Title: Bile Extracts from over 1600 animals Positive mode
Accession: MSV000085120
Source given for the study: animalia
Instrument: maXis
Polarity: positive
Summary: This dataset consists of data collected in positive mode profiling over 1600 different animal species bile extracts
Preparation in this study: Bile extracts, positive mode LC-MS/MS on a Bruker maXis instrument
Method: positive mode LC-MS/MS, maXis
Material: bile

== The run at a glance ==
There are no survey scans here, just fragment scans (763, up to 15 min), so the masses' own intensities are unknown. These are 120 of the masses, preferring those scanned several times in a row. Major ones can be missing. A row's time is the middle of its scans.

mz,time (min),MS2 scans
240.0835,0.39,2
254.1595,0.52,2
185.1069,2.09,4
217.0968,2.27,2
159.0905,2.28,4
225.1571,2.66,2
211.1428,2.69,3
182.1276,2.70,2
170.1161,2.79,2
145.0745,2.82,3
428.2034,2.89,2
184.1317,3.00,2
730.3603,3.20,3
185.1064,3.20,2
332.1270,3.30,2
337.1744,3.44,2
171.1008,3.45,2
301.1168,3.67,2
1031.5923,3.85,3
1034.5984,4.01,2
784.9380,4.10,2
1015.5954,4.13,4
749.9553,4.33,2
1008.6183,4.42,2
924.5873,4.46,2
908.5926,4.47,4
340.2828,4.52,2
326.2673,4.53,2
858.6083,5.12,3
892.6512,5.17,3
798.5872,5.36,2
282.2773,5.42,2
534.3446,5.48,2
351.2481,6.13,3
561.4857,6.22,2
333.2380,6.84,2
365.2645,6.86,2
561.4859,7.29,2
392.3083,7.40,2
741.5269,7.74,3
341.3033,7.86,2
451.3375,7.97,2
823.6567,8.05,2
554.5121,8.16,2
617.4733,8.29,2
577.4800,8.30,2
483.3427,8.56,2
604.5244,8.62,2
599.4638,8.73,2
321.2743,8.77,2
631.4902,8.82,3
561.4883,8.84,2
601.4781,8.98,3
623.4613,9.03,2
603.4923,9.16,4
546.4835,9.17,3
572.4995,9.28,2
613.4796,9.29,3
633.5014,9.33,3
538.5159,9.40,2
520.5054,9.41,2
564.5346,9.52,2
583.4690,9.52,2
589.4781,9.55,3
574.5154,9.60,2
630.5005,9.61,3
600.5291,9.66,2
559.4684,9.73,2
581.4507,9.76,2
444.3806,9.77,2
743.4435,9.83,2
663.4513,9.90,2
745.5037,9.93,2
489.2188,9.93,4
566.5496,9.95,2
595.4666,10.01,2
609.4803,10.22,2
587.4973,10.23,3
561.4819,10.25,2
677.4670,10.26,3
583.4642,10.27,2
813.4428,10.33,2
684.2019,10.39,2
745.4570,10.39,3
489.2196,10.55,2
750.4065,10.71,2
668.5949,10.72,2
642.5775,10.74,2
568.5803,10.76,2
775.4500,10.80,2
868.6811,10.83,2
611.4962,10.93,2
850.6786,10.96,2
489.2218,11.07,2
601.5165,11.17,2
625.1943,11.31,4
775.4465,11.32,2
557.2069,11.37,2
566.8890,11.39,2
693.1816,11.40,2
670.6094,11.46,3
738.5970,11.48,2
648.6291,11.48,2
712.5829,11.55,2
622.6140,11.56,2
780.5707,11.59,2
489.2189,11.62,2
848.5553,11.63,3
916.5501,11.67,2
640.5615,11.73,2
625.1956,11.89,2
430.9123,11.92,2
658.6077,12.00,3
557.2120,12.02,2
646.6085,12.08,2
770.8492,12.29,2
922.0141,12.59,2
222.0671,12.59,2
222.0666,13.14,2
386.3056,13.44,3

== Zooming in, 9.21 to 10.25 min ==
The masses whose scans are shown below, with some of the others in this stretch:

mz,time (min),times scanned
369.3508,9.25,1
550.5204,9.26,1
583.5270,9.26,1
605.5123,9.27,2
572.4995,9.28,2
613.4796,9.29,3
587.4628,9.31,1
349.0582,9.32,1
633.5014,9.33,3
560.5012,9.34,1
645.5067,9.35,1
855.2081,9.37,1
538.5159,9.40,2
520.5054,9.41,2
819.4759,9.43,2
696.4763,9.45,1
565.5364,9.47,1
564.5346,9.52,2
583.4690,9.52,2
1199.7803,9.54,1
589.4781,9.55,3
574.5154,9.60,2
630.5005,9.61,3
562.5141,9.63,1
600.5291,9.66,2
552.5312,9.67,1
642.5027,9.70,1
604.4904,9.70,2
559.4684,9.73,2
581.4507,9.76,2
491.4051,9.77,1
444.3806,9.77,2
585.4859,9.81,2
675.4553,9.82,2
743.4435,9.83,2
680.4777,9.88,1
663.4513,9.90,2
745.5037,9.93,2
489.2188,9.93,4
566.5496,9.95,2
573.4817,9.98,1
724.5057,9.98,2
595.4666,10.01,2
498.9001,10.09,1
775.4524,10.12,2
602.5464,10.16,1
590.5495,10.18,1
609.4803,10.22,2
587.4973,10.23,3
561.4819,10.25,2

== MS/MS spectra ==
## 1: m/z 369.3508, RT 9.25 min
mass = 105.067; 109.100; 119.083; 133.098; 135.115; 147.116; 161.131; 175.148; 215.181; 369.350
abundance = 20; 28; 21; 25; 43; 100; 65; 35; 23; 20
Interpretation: Composition C27H45+; not identified further. Estimated probability 1.00. Class: Steroids and steroid derivatives.
Peaks: m/z 109.100 C8H13+; m/z 119.083 C9H11+; m/z 135.115 C10H15+; m/z 147.116 C11H15+; m/z 161.131 C12H17+; m/z 175.148 C13H19+; m/z 369.350 C27H45+ (precursor)

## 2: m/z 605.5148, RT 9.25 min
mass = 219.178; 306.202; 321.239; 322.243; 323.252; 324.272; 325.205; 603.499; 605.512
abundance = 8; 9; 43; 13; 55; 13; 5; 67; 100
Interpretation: Composition C36H70NaO5+; not identified further. This ion alone may not settle the call.

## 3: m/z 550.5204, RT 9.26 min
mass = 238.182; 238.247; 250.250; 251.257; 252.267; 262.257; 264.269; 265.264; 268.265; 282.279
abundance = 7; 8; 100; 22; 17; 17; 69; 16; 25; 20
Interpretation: Likely the lipid Cer 35:2;O2 (C35H67NO3, [M+H]+). Estimated probability 0.76.
Peaks: m/z 250.250 C17H32N+; m/z 252.267 C17H34N+; m/z 264.269 C18H34N+; m/z 282.279 C18H36NO+

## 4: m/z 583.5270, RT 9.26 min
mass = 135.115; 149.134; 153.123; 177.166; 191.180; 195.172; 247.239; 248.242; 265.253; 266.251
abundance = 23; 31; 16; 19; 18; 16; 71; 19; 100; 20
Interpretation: Ion C36H71O5+, likely [M+H]+ of C36H70O5; structure open. Estimated probability 0.88.
Peaks: m/z 135.115 C10H15+; m/z 191.180 C14H23+; m/z 195.172 C13H23O+; m/z 247.239 C18H31+; m/z 265.253 C18H33O+
Possible structures for C36H70O5 [M+H]+ (probability): 12-(12-hydroxyoctadecanoyloxy)octadecanoic acid, CCCCCCC(O)CCCCCCCCCCC(=O)OC(CCCCCC)CCCCCCCCCCC(=O)O 0.15; 12-(7-hydroxyoctadecanoyloxy)octadecanoic acid, CCCCCCCCCCCC(O)CCCCCC(=O)OC(CCCCCC)CCCCCCCCCCC(=O)O 0.08; 8-hydroxyoctadecanoyl 8-hydroxyoctadecanoate, CCCCCCCCCCC(O)CCCCCCC(=O)OC(=O)CCCCCCC(O)CCCCCCCCCC 0.05; other 0.72

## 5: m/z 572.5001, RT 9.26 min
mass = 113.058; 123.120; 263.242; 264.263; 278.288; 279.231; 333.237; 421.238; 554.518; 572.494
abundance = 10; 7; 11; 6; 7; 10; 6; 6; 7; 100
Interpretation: Appears at about the same time as scan 3, and together they fit one molecule, C35H67NO3, as [M+H]+ there and [M+Na]+ here. Without that clue: Tentative composition C37H66NO3+. A better scan would help confirm this.

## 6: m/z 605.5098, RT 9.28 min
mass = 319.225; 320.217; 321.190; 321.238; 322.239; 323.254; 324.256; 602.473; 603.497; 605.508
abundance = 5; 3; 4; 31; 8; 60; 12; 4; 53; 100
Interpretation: Elutes with scan 4, and the two masses fit one molecule, C36H70O5, as [M+H]+ there and [M+Na]+ here. That would make the ion C36H70NaO5+.

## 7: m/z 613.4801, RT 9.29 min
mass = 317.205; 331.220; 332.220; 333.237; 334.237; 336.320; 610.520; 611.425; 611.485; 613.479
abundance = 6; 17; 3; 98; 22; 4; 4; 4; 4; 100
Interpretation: Tentative composition C39H65O5+. A better scan would help confirm this. Estimated probability 0.71.
Peaks: m/z 333.237 C21H33O3+; m/z 613.479 C39H65O5+ (precursor)

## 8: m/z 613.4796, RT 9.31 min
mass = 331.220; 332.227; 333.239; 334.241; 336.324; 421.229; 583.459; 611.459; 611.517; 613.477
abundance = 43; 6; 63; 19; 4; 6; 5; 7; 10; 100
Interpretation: Tentative composition C39H65O5+. A better scan would help confirm this.

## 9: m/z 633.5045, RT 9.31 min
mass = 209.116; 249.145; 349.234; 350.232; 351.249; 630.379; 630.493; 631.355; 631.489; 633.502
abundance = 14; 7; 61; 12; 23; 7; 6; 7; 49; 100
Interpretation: Tentative composition C37H70NaO6+.
Peaks: m/z 209.116 C12H17O3+; m/z 349.234 C19H34NaO4+; m/z 633.502 C37H70NaO6+ (precursor)

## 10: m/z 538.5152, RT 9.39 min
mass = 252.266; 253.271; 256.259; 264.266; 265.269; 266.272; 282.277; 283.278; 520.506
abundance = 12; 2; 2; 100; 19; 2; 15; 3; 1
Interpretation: ceramide; Cer 18:1;O2/16:0; C34H67NO3; [M+H]+.
Peaks: m/z 252.266 C17H34N+; m/z 264.266 C18H34N+; m/z 282.277 C18H36NO+

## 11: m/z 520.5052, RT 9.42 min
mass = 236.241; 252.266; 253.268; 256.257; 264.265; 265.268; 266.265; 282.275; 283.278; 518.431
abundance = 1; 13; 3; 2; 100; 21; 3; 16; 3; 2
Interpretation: Appears at about the same time as scan 10, and together they fit one molecule, C34H67NO3, as [M+H]+ there and [M+H-H2O]+ here. Fragments are those of a ceramide. Mass fits Cer 18:1;O2/16:0, C34H67NO3, as [M+H-H2O]+.
Peaks: m/z 252.266 C17H34N+; m/z 264.265 C18H34N+; m/z 282.275 C18H36NO+

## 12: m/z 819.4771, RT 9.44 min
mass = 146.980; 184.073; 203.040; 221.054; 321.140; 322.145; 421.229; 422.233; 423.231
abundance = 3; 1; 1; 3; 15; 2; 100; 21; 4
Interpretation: Composition C36H78NaO14P2+; not identified further. Estimated probability 0.97. Class: Organic phosphoric acids and derivatives.

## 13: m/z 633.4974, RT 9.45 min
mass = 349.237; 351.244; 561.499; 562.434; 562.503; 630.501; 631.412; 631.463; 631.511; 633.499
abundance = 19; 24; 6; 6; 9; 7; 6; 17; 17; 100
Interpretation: Tentative composition C34H69N2O8+. A better scan would help confirm this.

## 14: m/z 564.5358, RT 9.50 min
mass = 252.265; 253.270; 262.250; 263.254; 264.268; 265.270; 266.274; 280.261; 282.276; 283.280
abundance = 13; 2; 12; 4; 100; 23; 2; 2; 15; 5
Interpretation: Lipid: Cer 18:1;O2/18:1 (C36H69NO3, [M+H]+).
Peaks: m/z 252.265 C17H34N+; m/z 262.250 C18H32N+; m/z 264.268 C18H34N+; m/z 282.276 C18H36NO+

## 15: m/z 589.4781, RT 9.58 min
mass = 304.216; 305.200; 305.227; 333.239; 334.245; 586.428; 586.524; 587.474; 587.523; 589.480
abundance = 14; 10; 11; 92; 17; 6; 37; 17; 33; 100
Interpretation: Tentative composition C35H66NaO5+. A better scan would help confirm this.

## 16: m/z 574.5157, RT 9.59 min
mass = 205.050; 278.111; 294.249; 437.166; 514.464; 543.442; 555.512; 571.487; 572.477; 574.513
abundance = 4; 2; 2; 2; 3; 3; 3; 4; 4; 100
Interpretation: Composition C35H69NNaO3+; not identified further. This ion alone may not settle the call.

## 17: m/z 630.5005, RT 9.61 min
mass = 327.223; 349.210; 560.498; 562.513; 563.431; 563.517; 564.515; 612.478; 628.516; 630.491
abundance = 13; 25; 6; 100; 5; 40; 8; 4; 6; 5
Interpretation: Reads as inorganic or metal-containing ion. Estimated probability 0.80.

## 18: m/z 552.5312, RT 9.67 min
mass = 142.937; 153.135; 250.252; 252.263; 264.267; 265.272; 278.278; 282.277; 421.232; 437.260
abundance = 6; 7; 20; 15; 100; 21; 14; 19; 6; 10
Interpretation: Fragments are those of a ceramide. Mass fits Cer 18:1;O2/17:0, C35H69NO3, as [M+H]+.
Peaks: m/z 250.252 C17H32N+; m/z 264.267 C18H34N+; m/z 282.277 C18H36NO+

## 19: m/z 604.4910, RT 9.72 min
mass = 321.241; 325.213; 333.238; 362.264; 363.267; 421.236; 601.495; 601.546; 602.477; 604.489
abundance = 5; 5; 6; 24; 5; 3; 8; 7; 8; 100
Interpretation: Tentative composition C37H66NO5+. Estimated probability 0.54.
Peaks: m/z 321.241 C20H33O3+; m/z 325.213 C22H29O2+; m/z 333.238 C21H33O3+; m/z 362.264 C22H36NO3+; m/z 604.489 C37H66NO5+ (precursor)

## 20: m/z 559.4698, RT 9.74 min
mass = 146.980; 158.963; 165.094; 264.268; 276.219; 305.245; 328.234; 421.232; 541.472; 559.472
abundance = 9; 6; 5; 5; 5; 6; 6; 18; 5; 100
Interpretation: Tentative composition C36H63O4+. This ion alone may not settle the call.

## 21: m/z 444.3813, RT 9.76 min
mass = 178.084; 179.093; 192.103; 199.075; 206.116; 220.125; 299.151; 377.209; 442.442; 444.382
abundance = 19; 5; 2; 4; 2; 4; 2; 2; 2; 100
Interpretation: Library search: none. Formula candidates: C29H50NO2+, score 0.54. Top candidate: [M+H]+ of C29H49NO2. Under C29H50NO2+: peaks explained: 206.116 C12H16NO2+, 178.084 C10H12NO2+.

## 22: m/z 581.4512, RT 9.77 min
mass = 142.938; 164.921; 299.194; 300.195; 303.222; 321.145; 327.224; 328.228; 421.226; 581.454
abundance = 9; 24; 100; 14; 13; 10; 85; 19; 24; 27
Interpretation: Tentative composition C36H62NaO4+. Estimated probability 0.74.
Peaks: m/z 299.194 C18H28NaO2+; m/z 327.224 C20H32NaO2+; m/z 581.454 C36H62NaO4+ (precursor)
Possible structures for C36H62O4 [M+Na]+ (probability): CCCCCC=CCC=CCC=CCC=CCCCC(=O)OC(CCCCCCCCCCCCC)CC(=O)O 0.08; CCCCCC=CCC=CCC=CCC=CCCCC(=O)OC(CCCCCCCCCCCCCC)C(=O)O 0.07; CCCCCC=CCC=CCC=CCC=CCCCC(=O)OC(CCCCCCCC)CCCCCCC(=O)O 0.06; CCCCCC=CCC=CCC=CCC=CCCCC(=O)OC(CCCCCCCCC)CCCCCC(=O)O 0.05; CCCCCC=CCC=CCC=CCC=CCCCC(=O)OC(CCCCC)CCCCCCCCCC(=O)O 0.05; other 0.69

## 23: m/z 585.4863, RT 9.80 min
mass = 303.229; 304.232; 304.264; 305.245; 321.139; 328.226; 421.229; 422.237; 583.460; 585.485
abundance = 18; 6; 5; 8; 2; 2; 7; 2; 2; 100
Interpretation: Tentative composition C38H65O4+. This ion alone may not settle the call.

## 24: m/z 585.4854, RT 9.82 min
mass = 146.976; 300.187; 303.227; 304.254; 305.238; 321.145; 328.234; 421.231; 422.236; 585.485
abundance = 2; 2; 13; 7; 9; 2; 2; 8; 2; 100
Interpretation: Tentative composition C38H65O4+. This ion alone may not settle the call.

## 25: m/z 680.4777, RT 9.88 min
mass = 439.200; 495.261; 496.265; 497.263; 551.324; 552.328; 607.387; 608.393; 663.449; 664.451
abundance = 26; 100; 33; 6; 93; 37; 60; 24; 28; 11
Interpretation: [M+NH4]+ of C42H63O4P, probably Tris(2,4-di-tert-butylphenyl)phosphate, CC(C)(C)c1ccc(OP(=O)(Oc2ccc(C(C)(C)C)cc2C(C)(C)C)Oc2ccc(C(C)(C)C)cc2C(C)(C)C)c(C(C)(C)C)c1. Estimated probability 0.80. Class: Organic phosphoric acids and derivatives.
Peaks: m/z 439.200 C26H32O4P+; m/z 495.261 C30H40O4P+; m/z 551.324 C34H48O4P+; m/z 607.387 C38H56O4P+ (loss of C4H11N); m/z 663.449 C42H64O4P+ (loss of NH3)
Possible structures for C42H63O4P [M+NH4]+ (probability): Tris(2,4-di-tert-butylphenyl)phosphate, CC(C)(C)c1ccc(OP(=O)(Oc2ccc(C(C)(C)C)cc2C(C)(C)C)Oc2ccc(C(C)(C)C)cc2C(C)(C)C)c(C(C)(C)C)c1 0.80; other 0.20

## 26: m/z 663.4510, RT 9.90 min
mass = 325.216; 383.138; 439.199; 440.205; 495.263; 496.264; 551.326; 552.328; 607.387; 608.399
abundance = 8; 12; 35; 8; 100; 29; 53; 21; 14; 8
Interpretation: Comes out with scan 25, and the two masses fit one molecule, C42H63O4P, as [M+NH4]+ there and [M+H]+ here. C42H63O4P, seen as [M+H]+. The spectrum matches Tris(2,4-di-tert-butylphenyl)phosphate, CC(C)(C)c1ccc(OP(=O)(Oc2ccc(C(C)(C)C)cc2C(C)(C)C)Oc2ccc(C(C)(C)C)cc2C(C)(C)C)c(C(C)(C)C)c1 (MSI level 2).
Peaks: m/z 383.138 C22H24O4P+; m/z 439.199 C26H32O4P+; m/z 495.263 C30H40O4P+; m/z 551.326 C34H48O4P+; m/z 607.387 C38H56O4P+ (loss of C4H8)

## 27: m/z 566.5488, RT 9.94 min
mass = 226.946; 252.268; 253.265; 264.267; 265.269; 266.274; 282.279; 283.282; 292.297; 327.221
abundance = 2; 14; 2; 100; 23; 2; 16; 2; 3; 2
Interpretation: [M+H]+ of Cer 18:1;O2/18:0, C36H71NO3 (rule-based lipid annotation).
Peaks: m/z 252.268 C17H34N+; m/z 264.267 C18H34N+; m/z 282.279 C18H36NO+

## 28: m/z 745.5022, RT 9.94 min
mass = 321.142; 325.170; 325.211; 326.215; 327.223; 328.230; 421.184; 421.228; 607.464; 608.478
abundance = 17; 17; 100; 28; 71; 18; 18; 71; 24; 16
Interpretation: Tentative composition C39H74N2O9P+. A better scan would help confirm this. Estimated probability 0.59.

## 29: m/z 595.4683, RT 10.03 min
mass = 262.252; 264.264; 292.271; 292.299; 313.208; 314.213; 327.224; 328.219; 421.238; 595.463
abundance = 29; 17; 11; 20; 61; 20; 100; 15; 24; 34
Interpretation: Tentative composition C37H64NaO4+. A better scan would help confirm this. Estimated probability 0.73.
Peaks: m/z 313.208 C19H30NaO2+; m/z 327.224 C20H32NaO2+; m/z 595.463 C37H64NaO4+ (precursor)
Possible structures for C37H64O4 [M+Na]+ (probability): CCCCCC=CCC=CCCCCCCCC(=O)OC(C=CCC=CCCCCCC)CCCCCCC(=O)O 0.13; CCCCCC=CCC=CCCCCCCCC(=O)OC(C=CC=CCCCCCCCC(=O)OC)CCCCC (in silico) 0.03; other 0.84

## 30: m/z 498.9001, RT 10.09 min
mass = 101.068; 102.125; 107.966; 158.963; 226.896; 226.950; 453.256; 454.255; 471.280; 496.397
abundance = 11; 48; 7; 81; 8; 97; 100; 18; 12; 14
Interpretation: Reads as salt cluster ion. A better scan would help confirm this. Estimated probability 0.78.

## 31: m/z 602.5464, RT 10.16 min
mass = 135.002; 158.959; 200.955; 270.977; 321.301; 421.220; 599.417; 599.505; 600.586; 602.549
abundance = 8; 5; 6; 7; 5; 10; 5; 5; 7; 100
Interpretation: Composition C37H73NNaO3+; not identified further. This ion alone may not settle the call.

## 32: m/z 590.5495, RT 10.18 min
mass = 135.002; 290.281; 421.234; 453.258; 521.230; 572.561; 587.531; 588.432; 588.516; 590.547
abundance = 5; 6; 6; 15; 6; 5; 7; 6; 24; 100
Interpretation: Tentative composition C38H72NO3+. A better scan would help confirm this.

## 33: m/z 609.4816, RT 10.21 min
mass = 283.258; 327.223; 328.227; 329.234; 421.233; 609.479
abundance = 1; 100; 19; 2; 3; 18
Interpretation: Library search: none. Formula candidates: C33H70O7P+, score 0.19.

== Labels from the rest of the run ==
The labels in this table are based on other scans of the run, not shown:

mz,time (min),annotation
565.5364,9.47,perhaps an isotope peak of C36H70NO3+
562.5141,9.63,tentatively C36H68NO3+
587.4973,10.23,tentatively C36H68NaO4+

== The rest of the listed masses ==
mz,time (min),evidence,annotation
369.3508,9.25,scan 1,C27H45+
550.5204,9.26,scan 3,"likely Cer 35:2;O2, C35H67NO3 [M+H]+"
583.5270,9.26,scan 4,probably C36H70O5 [M+H]+
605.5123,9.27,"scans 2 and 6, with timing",probably [M+Na]+ of the molecule that gives 583.5270 (C36H70O5)
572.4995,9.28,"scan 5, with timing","tentatively C37H66NO3+, though it may just be [M+Na]+ of the molecule that gives 550.5204 (likely Cer 35:2;O2)"
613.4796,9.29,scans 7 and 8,tentatively C39H65O5+
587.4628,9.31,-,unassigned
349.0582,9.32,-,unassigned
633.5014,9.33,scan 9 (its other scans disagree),tentatively C37H70NaO6+
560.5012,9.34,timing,probably [M+Na]+ of the molecule that gives 538.5159 (Cer 18:1;O2/16:0)
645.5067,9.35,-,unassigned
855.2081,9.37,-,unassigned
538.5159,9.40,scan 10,"Cer 18:1;O2/16:0, C34H67NO3 [M+H]+"
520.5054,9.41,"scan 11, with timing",probably [M+H-H2O]+ of the molecule that gives 538.5159 (Cer 18:1;O2/16:0)
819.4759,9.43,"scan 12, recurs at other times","C36H78NaO14P2+ (perhaps background, or a peak's tail)"
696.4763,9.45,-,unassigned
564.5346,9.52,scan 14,"Cer 18:1;O2/18:1, C36H69NO3 [M+H]+"
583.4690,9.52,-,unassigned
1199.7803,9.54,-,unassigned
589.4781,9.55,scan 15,tentatively C35H66NaO5+
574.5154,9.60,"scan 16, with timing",probably [M+Na]+ of the molecule that gives 552.5312 (Cer 18:1;O2/17:0)
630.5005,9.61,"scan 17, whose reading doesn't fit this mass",unassigned
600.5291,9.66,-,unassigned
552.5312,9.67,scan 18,"Cer 18:1;O2/17:0, C35H69NO3 [M+H]+"
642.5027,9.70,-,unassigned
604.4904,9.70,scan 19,tentatively C37H66NO5+
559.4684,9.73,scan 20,tentatively C36H63O4+
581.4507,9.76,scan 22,tentatively C36H62NaO4+
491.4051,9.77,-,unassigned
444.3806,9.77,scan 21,unassigned
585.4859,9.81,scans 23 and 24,tentatively C38H65O4+
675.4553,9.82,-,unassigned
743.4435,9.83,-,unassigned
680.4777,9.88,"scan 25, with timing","probably [M+NH4]+ of the molecule that gives 663.4513 (putatively Tris(2,4-di-tert-butylphenyl)phosphate), usually a lab contaminant"
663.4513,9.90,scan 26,"putatively Tris(2,4-di-tert-butylphenyl)phosphate, C42H63O4P [M+H]+, usually a lab contaminant"
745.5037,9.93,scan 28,tentatively C39H74N2O9P+
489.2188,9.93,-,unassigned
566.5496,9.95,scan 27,"Cer 18:1;O2/18:0, C36H71NO3 [M+H]+"
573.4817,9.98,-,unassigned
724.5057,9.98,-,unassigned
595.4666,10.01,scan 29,tentatively C37H64NaO4+
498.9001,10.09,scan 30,probably a salt cluster ion
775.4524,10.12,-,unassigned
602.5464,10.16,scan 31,probably C37H73NNaO3+
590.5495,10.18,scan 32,tentatively C38H72NO3+
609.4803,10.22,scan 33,unassigned
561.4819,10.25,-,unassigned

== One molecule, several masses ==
- At 9.26 min, 2 masses probably come from one molecule, C36H70O5: 583.5270 [M+H]+ and 605.5123 [M+Na]+.
- At 9.40 min, 3 masses probably come from one molecule, Cer 18:1;O2/16:0 (C34H67NO3): 538.5159 [M+H]+, 560.5012 [M+Na]+ and 520.5054 [M+H-H2O]+.
- At 9.67 min, 2 masses probably come from one molecule, Cer 18:1;O2/17:0 (C35H69NO3): 552.5312 [M+H]+ and 574.5154 [M+Na]+.
- At 9.90 min, 2 masses probably come from one molecule, putatively Tris(2,4-di-tert-butylphenyl)phosphate (C42H63O4P), usually a lab contaminant: 663.4513 [M+H]+ and 680.4777 [M+NH4]+.